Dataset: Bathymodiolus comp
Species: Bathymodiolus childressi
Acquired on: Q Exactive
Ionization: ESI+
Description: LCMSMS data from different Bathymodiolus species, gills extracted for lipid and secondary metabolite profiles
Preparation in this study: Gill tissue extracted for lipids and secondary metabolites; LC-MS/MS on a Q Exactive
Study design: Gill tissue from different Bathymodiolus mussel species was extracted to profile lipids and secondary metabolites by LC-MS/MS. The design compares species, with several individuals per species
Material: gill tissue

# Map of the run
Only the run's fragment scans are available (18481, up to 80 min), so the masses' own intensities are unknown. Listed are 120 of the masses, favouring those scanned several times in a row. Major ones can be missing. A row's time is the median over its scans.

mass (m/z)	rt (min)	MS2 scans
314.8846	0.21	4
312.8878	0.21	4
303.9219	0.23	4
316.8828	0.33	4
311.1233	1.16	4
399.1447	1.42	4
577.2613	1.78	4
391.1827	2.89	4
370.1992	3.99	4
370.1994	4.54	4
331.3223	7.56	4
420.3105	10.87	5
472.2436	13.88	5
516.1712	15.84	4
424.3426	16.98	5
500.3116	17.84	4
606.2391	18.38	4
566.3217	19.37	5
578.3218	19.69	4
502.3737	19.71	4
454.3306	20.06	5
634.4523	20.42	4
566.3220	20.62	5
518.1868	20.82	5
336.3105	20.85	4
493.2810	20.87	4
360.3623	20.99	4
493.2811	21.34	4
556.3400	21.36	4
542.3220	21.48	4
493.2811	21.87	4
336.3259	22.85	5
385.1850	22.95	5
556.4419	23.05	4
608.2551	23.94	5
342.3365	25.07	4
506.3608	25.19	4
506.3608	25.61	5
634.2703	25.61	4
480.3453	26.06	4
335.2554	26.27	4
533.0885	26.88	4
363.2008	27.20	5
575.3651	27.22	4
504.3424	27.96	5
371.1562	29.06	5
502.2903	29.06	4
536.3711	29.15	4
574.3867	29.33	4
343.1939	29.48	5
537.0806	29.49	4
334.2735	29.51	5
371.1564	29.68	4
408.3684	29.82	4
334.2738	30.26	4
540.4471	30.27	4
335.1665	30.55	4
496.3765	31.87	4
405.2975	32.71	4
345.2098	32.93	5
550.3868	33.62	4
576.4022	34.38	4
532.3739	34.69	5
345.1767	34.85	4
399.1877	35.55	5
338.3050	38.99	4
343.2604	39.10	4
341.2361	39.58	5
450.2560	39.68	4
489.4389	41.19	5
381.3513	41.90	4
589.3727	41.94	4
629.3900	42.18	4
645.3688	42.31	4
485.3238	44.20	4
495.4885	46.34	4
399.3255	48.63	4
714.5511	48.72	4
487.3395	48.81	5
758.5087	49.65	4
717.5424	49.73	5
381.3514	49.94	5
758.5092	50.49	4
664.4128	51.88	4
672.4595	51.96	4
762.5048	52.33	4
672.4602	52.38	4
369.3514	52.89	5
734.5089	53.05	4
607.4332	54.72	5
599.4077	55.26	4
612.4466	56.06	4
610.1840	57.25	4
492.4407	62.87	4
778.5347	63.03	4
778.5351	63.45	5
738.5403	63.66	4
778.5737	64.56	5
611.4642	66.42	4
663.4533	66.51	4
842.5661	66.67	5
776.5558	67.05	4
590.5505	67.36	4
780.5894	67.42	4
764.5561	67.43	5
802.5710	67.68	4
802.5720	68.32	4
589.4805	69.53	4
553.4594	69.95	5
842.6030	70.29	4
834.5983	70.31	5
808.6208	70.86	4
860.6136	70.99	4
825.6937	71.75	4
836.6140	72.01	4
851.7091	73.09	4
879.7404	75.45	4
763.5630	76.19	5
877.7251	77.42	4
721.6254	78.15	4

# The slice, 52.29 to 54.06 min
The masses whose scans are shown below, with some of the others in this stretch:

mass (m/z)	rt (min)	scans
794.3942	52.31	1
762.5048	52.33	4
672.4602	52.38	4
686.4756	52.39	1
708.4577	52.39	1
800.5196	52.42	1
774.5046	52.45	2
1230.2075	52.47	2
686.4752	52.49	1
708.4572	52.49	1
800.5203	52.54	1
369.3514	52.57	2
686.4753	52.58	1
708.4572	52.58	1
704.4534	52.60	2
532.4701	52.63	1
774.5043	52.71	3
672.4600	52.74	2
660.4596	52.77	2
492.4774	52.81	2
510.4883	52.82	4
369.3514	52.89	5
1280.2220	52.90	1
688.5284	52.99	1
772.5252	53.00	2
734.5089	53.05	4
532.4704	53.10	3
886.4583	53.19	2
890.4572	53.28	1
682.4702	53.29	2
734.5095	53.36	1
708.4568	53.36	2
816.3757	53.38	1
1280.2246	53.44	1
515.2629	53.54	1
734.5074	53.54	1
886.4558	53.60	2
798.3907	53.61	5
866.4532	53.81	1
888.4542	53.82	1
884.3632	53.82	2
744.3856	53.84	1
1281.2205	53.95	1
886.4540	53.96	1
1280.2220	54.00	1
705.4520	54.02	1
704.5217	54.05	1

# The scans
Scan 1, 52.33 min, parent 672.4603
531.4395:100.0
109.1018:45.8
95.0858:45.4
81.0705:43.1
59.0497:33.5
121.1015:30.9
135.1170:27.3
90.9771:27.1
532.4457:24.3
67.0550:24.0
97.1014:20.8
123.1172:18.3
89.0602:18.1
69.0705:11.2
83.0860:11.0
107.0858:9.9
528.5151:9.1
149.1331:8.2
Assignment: Fragments are those of a phosphatidylethanolamine. Mass fits PE 31:3, C36H66NO8P, as [M+H]+.
Annotated peaks: 59.0497 = C3H7O+; 67.0550 = C5H7+; 69.0705 = C5H9+; 81.0705 = C6H9+; 83.0860 = C6H11+; 95.0858 = C7H11+; 97.1014 = C7H13+; 107.0858 = C8H11+; 109.1018 = C8H13+; 121.1015 = C9H13+; 123.1172 = C9H15+; 135.1170 = C10H15+; 149.1331 = C11H17+

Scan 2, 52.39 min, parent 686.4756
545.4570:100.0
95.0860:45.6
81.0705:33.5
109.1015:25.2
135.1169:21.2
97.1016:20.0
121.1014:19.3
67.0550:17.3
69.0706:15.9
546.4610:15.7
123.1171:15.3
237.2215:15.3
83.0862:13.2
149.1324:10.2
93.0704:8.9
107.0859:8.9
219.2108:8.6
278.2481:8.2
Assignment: Level 3: PE 32:3 | C37H68NO8P | [M+H]+.
Annotated peaks: 67.0550 = C5H7+; 69.0706 = C5H9+; 81.0705 = C6H9+; 83.0862 = C6H11+; 93.0704 = C7H9+; 95.0860 = C7H11+; 97.1016 = C7H13+; 107.0859 = C8H11+; 109.1015 = C8H13+; 121.1014 = C9H13+; 123.1171 = C9H15+; 135.1169 = C10H15+; 149.1324 = C11H17+; 219.2108 = C16H27+; 237.2215 = C16H29O+; 278.2481 = C18H32NO+; 545.4570 = C35H61O4+

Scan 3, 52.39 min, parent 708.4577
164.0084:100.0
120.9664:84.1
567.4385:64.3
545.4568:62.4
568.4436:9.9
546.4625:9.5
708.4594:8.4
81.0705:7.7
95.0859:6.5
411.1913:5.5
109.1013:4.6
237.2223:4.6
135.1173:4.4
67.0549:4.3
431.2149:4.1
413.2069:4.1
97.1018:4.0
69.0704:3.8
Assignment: Likely formula C37H68NO8P ([M+Na]+, ion C37H68NNaO8P+). Class: Glycerophospholipids.
Annotated peaks: 67.0549 = C5H7+; 81.0705 = C6H9+; 95.0859 = C7H11+; 109.1013 = C8H13+; 135.1173 = C10H15+; 164.0084 = C2H8NNaO4P+; 237.2223 = C16H29O+; 411.1913 = C19H33NaO6P+; 413.2069 = C19H35NaO6P+; 567.4385 = C35H60NaO4+; 708.4594 = C37H68NNaO8P+ precursor

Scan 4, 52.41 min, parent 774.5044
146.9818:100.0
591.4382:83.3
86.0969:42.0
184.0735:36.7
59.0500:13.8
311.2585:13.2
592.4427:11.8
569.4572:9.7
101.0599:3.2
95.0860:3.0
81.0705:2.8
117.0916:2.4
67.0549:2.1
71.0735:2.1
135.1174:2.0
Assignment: Likely formula C42H74NO8P ([M+Na]+, ion C42H74NNaO8P+). Class: Glycerophospholipids.
Annotated peaks: 59.0500 = C3H7O+; 86.0969 = C5H12N+; 146.9818 = C2H5NaO4P+; 311.2585 = C19H35O3+; 591.4382 = C30H65NaO7P+

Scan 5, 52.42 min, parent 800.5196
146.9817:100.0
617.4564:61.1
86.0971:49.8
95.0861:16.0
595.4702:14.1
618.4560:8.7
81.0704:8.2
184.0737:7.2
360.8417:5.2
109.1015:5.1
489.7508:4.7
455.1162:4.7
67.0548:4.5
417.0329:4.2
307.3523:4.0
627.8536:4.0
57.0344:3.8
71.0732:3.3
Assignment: Likely formula C44H76NO8P ([M+Na]+, ion C44H76NNaO8P+). Class: Glycerophospholipids.
Annotated peaks: 67.0548 = C5H7+; 81.0704 = C6H9+; 86.0971 = C5H12N+; 95.0861 = C7H11+; 109.1015 = C8H13+; 146.9817 = C2H5NaO4P+

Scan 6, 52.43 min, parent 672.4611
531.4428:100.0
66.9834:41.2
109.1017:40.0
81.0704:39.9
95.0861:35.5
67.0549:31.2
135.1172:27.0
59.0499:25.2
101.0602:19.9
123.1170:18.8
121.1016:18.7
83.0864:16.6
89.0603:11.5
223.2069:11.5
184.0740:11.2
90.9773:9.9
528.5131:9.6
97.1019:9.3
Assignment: Ion formula C36H67NO8P+; adduct and structure open. Class: Glycerophospholipids.
Annotated peaks: 59.0499 = C3H7O+; 67.0549 = C5H7+; 81.0704 = C6H9+; 83.0864 = C6H11+; 95.0861 = C7H11+; 97.1019 = C7H13+; 101.0602 = C5H9O2+; 109.1017 = C8H13+; 121.1016 = C9H13+; 123.1170 = C9H15+; 135.1172 = C10H15+; 184.0740 = C5H15NO4P+; 223.2069 = C15H27O+; 531.4428 = C34H59O4+

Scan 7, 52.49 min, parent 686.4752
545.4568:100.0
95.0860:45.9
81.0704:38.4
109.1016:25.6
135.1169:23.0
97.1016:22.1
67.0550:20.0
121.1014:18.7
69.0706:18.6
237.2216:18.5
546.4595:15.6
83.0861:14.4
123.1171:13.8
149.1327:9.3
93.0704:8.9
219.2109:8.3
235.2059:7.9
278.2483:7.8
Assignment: PE 32:3, C37H68NO8P, [M+H]+; phosphatidylethanolamine by its class-specific fragments.
Annotated peaks: 67.0550 = C5H7+; 69.0706 = C5H9+; 81.0704 = C6H9+; 83.0861 = C6H11+; 93.0704 = C7H9+; 95.0860 = C7H11+; 97.1016 = C7H13+; 109.1016 = C8H13+; 121.1014 = C9H13+; 123.1171 = C9H15+; 135.1169 = C10H15+; 149.1327 = C11H17+; 219.2109 = C16H27+; 235.2059 = C16H27O+; 237.2216 = C16H29O+; 278.2483 = C18H32NO+; 545.4568 = C35H61O4+

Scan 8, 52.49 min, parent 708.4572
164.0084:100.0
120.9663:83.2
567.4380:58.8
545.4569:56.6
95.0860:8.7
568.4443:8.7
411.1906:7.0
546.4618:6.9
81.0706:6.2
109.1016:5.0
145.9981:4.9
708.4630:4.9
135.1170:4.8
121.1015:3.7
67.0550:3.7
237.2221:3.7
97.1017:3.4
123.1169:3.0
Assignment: Likely formula C37H68NO8P ([M+Na]+, ion C37H68NNaO8P+). Class: Glycerophospholipids.
Annotated peaks: 81.0706 = C6H9+; 95.0860 = C7H11+; 109.1016 = C8H13+; 135.1170 = C10H15+; 145.9981 = C2H6NNaO3P+; 164.0084 = C2H8NNaO4P+; 708.4630 = C37H68NNaO8P+ precursor

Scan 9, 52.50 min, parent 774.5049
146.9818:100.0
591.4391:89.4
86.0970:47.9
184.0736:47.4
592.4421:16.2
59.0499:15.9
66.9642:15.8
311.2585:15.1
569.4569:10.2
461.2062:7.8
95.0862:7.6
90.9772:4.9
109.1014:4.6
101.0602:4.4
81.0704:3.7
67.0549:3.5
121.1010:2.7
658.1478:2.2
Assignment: Likely formula C42H74NO8P ([M+Na]+, ion C42H74NNaO8P+). Class: Glycerophospholipids.
Annotated peaks: 59.0499 = C3H7O+; 86.0970 = C5H12N+; 95.0862 = C7H11+; 101.0602 = C5H9O2+; 109.1014 = C8H13+; 146.9818 = C2H5NaO4P+; 311.2585 = C19H35O3+

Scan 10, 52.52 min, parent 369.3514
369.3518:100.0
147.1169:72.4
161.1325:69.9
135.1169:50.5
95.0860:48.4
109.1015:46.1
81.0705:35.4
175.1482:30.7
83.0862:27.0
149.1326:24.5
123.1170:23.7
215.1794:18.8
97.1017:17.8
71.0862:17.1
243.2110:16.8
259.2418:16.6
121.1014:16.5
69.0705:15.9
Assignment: Ion formula C27H45+; adduct and structure open. Class: Steroids and steroid derivatives.
Annotated peaks: 69.0705 = C5H9+; 71.0862 = C5H11+; 81.0705 = C6H9+; 83.0862 = C6H11+; 95.0860 = C7H11+; 97.1017 = C7H13+; 109.1015 = C8H13+; 121.1014 = C9H13+; 123.1170 = C9H15+; 135.1169 = C10H15+; 147.1169 = C11H15+; 149.1326 = C11H17+; 161.1325 = C12H17+; 175.1482 = C13H19+; 215.1794 = C16H23+; 243.2110 = C18H27+; 369.3518 = C27H45+ precursor

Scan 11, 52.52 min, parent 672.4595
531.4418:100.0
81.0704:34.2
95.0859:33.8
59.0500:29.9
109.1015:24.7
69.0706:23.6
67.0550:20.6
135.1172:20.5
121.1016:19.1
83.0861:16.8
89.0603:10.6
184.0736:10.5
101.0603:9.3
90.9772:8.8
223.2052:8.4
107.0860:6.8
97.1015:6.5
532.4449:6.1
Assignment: Ion formula C36H67NO8P+; adduct and structure open. Class: Glycerophospholipids.
Annotated peaks: 59.0500 = C3H7O+; 67.0550 = C5H7+; 69.0706 = C5H9+; 81.0704 = C6H9+; 83.0861 = C6H11+; 95.0859 = C7H11+; 97.1015 = C7H13+; 101.0603 = C5H9O2+; 107.0860 = C8H11+; 109.1015 = C8H13+; 121.1016 = C9H13+; 135.1172 = C10H15+; 184.0736 = C5H15NO4P+; 531.4418 = C34H59O4+

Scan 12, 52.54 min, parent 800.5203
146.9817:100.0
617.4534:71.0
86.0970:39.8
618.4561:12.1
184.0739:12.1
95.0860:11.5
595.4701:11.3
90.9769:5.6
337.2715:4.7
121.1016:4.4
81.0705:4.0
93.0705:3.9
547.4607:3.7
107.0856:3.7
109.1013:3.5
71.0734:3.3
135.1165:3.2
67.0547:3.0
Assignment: Likely formula C44H76NO8P ([M+Na]+, ion C44H76NNaO8P+). Class: Glycerophospholipids.
Annotated peaks: 86.0970 = C5H12N+; 95.0860 = C7H11+; 121.1016 = C9H13+; 146.9817 = C2H5NaO4P+; 337.2715 = C19H38NaO3+; 617.4534 = C32H67NaO7P+

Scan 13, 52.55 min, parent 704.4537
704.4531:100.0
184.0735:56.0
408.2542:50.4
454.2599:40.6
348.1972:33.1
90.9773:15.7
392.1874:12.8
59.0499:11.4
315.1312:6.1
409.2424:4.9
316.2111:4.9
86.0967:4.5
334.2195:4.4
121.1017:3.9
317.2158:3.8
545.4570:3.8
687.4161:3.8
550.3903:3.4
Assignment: Small ions: 121.1017 C9H13+, 86.0967 C5H12N+, 59.0499 C3H7O+.

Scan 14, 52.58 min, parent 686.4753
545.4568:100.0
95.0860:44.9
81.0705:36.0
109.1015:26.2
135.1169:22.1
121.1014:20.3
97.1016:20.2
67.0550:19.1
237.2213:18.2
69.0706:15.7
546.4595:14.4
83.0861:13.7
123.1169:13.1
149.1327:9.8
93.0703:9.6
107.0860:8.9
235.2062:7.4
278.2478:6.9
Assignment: Level 3: PE 32:3 | C37H68NO8P | [M+H]+.
Annotated peaks: 67.0550 = C5H7+; 69.0706 = C5H9+; 81.0705 = C6H9+; 83.0861 = C6H11+; 93.0703 = C7H9+; 95.0860 = C7H11+; 97.1016 = C7H13+; 107.0860 = C8H11+; 109.1015 = C8H13+; 121.1014 = C9H13+; 123.1169 = C9H15+; 135.1169 = C10H15+; 149.1327 = C11H17+; 235.2062 = C16H27O+; 237.2213 = C16H29O+; 278.2478 = C18H32NO+; 545.4568 = C35H61O4+

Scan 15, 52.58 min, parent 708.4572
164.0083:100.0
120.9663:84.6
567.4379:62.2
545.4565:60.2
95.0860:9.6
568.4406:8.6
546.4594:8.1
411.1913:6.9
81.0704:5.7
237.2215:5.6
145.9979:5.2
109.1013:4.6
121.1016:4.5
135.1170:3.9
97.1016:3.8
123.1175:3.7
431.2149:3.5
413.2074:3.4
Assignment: Likely formula C37H68NO8P ([M+Na]+, ion C37H68NNaO8P+). Class: Glycerophospholipids.
Annotated peaks: 81.0704 = C6H9+; 95.0860 = C7H11+; 109.1013 = C8H13+; 121.1016 = C9H13+; 145.9979 = C2H6NNaO3P+; 164.0083 = C2H8NNaO4P+; 237.2215 = C16H29O+; 411.1913 = C19H33NaO6P+

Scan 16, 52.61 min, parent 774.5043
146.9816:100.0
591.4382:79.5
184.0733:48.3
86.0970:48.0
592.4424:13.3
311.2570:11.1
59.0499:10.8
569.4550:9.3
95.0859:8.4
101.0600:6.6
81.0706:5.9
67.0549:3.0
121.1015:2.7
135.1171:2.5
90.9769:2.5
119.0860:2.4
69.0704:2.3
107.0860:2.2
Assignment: Likely formula C42H74NO8P ([M+Na]+, ion C42H74NNaO8P+). Class: Glycerophospholipids.
Annotated peaks: 59.0499 = C3H7O+; 81.0706 = C6H9+; 86.0970 = C5H12N+; 95.0859 = C7H11+; 101.0600 = C5H9O2+; 146.9816 = C2H5NaO4P+; 311.2570 = C17H36NaO3+; 591.4382 = C30H65NaO7P+

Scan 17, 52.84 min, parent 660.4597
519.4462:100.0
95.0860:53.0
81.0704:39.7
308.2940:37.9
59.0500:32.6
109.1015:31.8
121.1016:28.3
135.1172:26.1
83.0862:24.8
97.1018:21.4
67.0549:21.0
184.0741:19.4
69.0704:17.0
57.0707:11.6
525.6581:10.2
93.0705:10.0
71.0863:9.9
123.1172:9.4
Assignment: Ion formula C35H67NO8P+; adduct and structure open. Class: Glycerophospholipids.
Annotated peaks: 57.0707 = C4H9+; 59.0500 = C3H7O+; 67.0549 = C5H7+; 69.0704 = C5H9+; 71.0863 = C5H11+; 81.0704 = C6H9+; 83.0862 = C6H11+; 93.0705 = C7H9+; 95.0860 = C7H11+; 97.1018 = C7H13+; 109.1015 = C8H13+; 121.1016 = C9H13+; 123.1172 = C9H15+; 135.1172 = C10H15+; 184.0741 = C5H15NO4P+

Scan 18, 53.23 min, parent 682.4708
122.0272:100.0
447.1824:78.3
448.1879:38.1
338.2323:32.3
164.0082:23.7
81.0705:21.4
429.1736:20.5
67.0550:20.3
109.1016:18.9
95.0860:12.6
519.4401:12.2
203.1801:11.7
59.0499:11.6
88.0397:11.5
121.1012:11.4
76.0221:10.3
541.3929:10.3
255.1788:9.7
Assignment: Small ions: 121.1012 C9H13+, 109.1016 C8H13+, 95.0860 C7H11+, 88.0397 C3H6NO2+, 81.0705 C6H9+, 67.0550 C5H7+, 59.0499 C3H7O+.

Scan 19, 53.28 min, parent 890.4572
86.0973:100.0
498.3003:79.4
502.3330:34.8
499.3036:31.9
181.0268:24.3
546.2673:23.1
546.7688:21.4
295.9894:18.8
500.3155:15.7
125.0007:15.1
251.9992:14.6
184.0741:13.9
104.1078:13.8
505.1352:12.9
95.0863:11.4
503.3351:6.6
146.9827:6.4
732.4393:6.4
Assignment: Small ions: 104.1078 C5H14NO+, 95.0863 C7H11+.

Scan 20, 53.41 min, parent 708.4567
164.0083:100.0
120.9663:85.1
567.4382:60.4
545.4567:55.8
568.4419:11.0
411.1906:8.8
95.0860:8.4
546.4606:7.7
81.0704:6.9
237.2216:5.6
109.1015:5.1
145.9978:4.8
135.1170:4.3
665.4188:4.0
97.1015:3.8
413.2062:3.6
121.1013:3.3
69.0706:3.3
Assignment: Likely formula C37H68NO8P ([M+Na]+, ion C37H68NNaO8P+).

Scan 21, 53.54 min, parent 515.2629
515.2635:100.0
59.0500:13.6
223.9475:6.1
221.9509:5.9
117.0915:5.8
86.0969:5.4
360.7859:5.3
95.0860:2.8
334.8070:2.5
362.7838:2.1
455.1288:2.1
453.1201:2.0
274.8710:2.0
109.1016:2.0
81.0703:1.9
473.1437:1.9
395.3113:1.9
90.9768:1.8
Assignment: Small ions: 117.0915 C6H13O2+, 109.1016 C8H13+, 95.0860 C7H11+, 86.0969 C5H12N+, 81.0703 C6H9+. Possible markers: 86.0969 (leucine or isoleucine immonium).

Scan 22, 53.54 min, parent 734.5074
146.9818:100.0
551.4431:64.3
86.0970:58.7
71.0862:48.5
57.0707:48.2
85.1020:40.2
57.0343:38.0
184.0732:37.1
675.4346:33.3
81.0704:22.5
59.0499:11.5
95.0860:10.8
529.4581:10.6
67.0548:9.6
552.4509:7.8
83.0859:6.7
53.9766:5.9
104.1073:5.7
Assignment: Likely formula C40H74NO7P ([M+Na]+, ion C40H74NNaO7P+). Class: Glycerophospholipids.
Annotated peaks: 57.0343 = C3H5O+; 57.0707 = C4H9+; 59.0499 = C3H7O+; 67.0548 = C5H7+; 71.0862 = C5H11+; 81.0704 = C6H9+; 83.0859 = C6H11+; 85.1020 = C6H13+; 86.0970 = C5H12N+; 95.0860 = C7H11+; 104.1073 = C5H14NO+; 146.9818 = C2H5NaO4P+

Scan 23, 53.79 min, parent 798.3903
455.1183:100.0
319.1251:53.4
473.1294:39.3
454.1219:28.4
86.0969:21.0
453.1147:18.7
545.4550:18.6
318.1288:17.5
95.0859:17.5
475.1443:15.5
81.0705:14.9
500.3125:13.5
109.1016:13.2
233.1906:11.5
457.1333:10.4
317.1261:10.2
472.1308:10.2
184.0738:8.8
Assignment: Small ions: 109.1016 C8H13+, 95.0859 C7H11+, 86.0969 C5H12N+, 81.0705 C6H9+.

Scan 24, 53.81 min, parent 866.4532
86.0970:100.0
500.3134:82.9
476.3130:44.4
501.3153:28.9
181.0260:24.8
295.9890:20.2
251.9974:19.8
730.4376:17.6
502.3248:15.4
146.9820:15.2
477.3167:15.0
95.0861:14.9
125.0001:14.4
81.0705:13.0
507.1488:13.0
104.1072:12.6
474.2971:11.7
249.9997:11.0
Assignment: Small ions: 104.1072 C5H14NO+, 95.0861 C7H11+, 86.0970 C5H12N+, 81.0705 C6H9+.

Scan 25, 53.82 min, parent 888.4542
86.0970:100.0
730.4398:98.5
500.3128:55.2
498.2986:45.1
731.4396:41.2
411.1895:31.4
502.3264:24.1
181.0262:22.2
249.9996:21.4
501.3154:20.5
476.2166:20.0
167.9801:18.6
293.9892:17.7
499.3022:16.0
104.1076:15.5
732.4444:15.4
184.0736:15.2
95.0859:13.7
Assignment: Small ions: 104.1076 C5H14NO+, 95.0859 C7H11+, 86.0970 C5H12N+. Possible markers: 104.1076 (choline).

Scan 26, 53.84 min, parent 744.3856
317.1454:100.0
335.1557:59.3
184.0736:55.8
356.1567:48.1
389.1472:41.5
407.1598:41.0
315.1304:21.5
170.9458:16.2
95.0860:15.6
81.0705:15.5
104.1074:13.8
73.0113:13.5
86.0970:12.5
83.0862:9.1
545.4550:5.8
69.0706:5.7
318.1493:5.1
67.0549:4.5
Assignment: Small ions: 104.1074 C5H14NO+, 95.0860 C7H11+, 86.0970 C5H12N+, 83.0862 C6H11+, 81.0705 C6H9+, 69.0706 C5H9+.

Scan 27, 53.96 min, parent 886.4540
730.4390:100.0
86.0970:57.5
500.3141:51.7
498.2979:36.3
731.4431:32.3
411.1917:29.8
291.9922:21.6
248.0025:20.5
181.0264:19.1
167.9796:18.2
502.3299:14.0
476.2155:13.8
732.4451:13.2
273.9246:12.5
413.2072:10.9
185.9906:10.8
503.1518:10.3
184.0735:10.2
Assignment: Small ions: 86.0970 C5H12N+.

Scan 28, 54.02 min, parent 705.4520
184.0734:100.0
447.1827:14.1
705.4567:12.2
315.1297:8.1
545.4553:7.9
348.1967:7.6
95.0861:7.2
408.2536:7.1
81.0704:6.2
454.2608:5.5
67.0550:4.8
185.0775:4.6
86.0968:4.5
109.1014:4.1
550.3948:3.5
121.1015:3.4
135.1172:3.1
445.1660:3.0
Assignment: Small ions: 95.0861 C7H11+, 81.0704 C6H9+.

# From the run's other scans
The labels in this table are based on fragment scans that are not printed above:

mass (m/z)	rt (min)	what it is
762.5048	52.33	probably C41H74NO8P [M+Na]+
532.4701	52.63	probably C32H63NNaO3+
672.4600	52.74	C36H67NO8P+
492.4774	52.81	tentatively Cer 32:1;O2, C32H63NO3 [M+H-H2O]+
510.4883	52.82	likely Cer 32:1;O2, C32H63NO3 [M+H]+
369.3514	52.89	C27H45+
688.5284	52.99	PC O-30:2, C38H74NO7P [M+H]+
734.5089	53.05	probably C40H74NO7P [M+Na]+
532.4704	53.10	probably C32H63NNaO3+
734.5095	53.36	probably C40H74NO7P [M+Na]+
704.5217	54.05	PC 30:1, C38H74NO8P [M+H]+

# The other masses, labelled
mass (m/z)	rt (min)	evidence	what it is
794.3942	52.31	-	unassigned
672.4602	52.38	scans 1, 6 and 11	PE 31:3, C36H66NO8P [M+H]+
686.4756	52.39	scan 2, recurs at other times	PE 32:3, C37H68NO8P [M+H]+ (perhaps background, or a peak's tail)
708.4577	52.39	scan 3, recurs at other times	probably C37H68NO8P [M+Na]+ (perhaps background, or a peak's tail)
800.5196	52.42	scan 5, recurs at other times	probably C44H76NO8P [M+Na]+ (perhaps background, or a peak's tail)
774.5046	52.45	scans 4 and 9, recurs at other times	probably C42H74NO8P [M+Na]+ (perhaps background, or a peak's tail)
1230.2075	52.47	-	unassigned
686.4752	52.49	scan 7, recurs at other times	PE 32:3, C37H68NO8P [M+H]+ (perhaps background, or a peak's tail)
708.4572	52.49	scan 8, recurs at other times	probably C37H68NO8P [M+Na]+ (perhaps background, or a peak's tail)
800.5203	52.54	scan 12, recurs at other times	probably C44H76NO8P [M+Na]+ (perhaps background, or a peak's tail)
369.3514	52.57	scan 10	C27H45+
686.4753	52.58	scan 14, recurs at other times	PE 32:3, C37H68NO8P [M+H]+ (perhaps background, or a peak's tail)
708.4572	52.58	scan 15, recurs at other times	probably C37H68NO8P [M+Na]+ (perhaps background, or a peak's tail)
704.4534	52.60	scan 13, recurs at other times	unassigned (perhaps background, or a peak's tail)
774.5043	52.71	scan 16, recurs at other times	probably C42H74NO8P [M+Na]+ (perhaps background, or a peak's tail)
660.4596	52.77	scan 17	C35H67NO8P+
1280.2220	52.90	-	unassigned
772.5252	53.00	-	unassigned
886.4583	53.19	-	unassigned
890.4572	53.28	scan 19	unassigned
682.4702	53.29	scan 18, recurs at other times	unassigned (perhaps background, or a peak's tail)
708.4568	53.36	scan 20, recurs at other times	probably C37H68NO8P [M+Na]+ (perhaps background, or a peak's tail)
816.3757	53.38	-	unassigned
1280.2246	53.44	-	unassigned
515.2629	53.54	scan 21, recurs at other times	unassigned (perhaps background, or a peak's tail)
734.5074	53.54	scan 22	probably C40H74NO7P [M+Na]+
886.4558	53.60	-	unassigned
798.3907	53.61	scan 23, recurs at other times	unassigned (perhaps background, or a peak's tail)
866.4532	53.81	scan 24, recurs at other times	unassigned (perhaps background, or a peak's tail)
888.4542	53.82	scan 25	unassigned
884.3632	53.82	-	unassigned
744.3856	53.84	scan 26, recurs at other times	unassigned (perhaps background, or a peak's tail)
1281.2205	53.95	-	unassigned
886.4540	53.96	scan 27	unassigned
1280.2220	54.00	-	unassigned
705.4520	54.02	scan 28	unassigned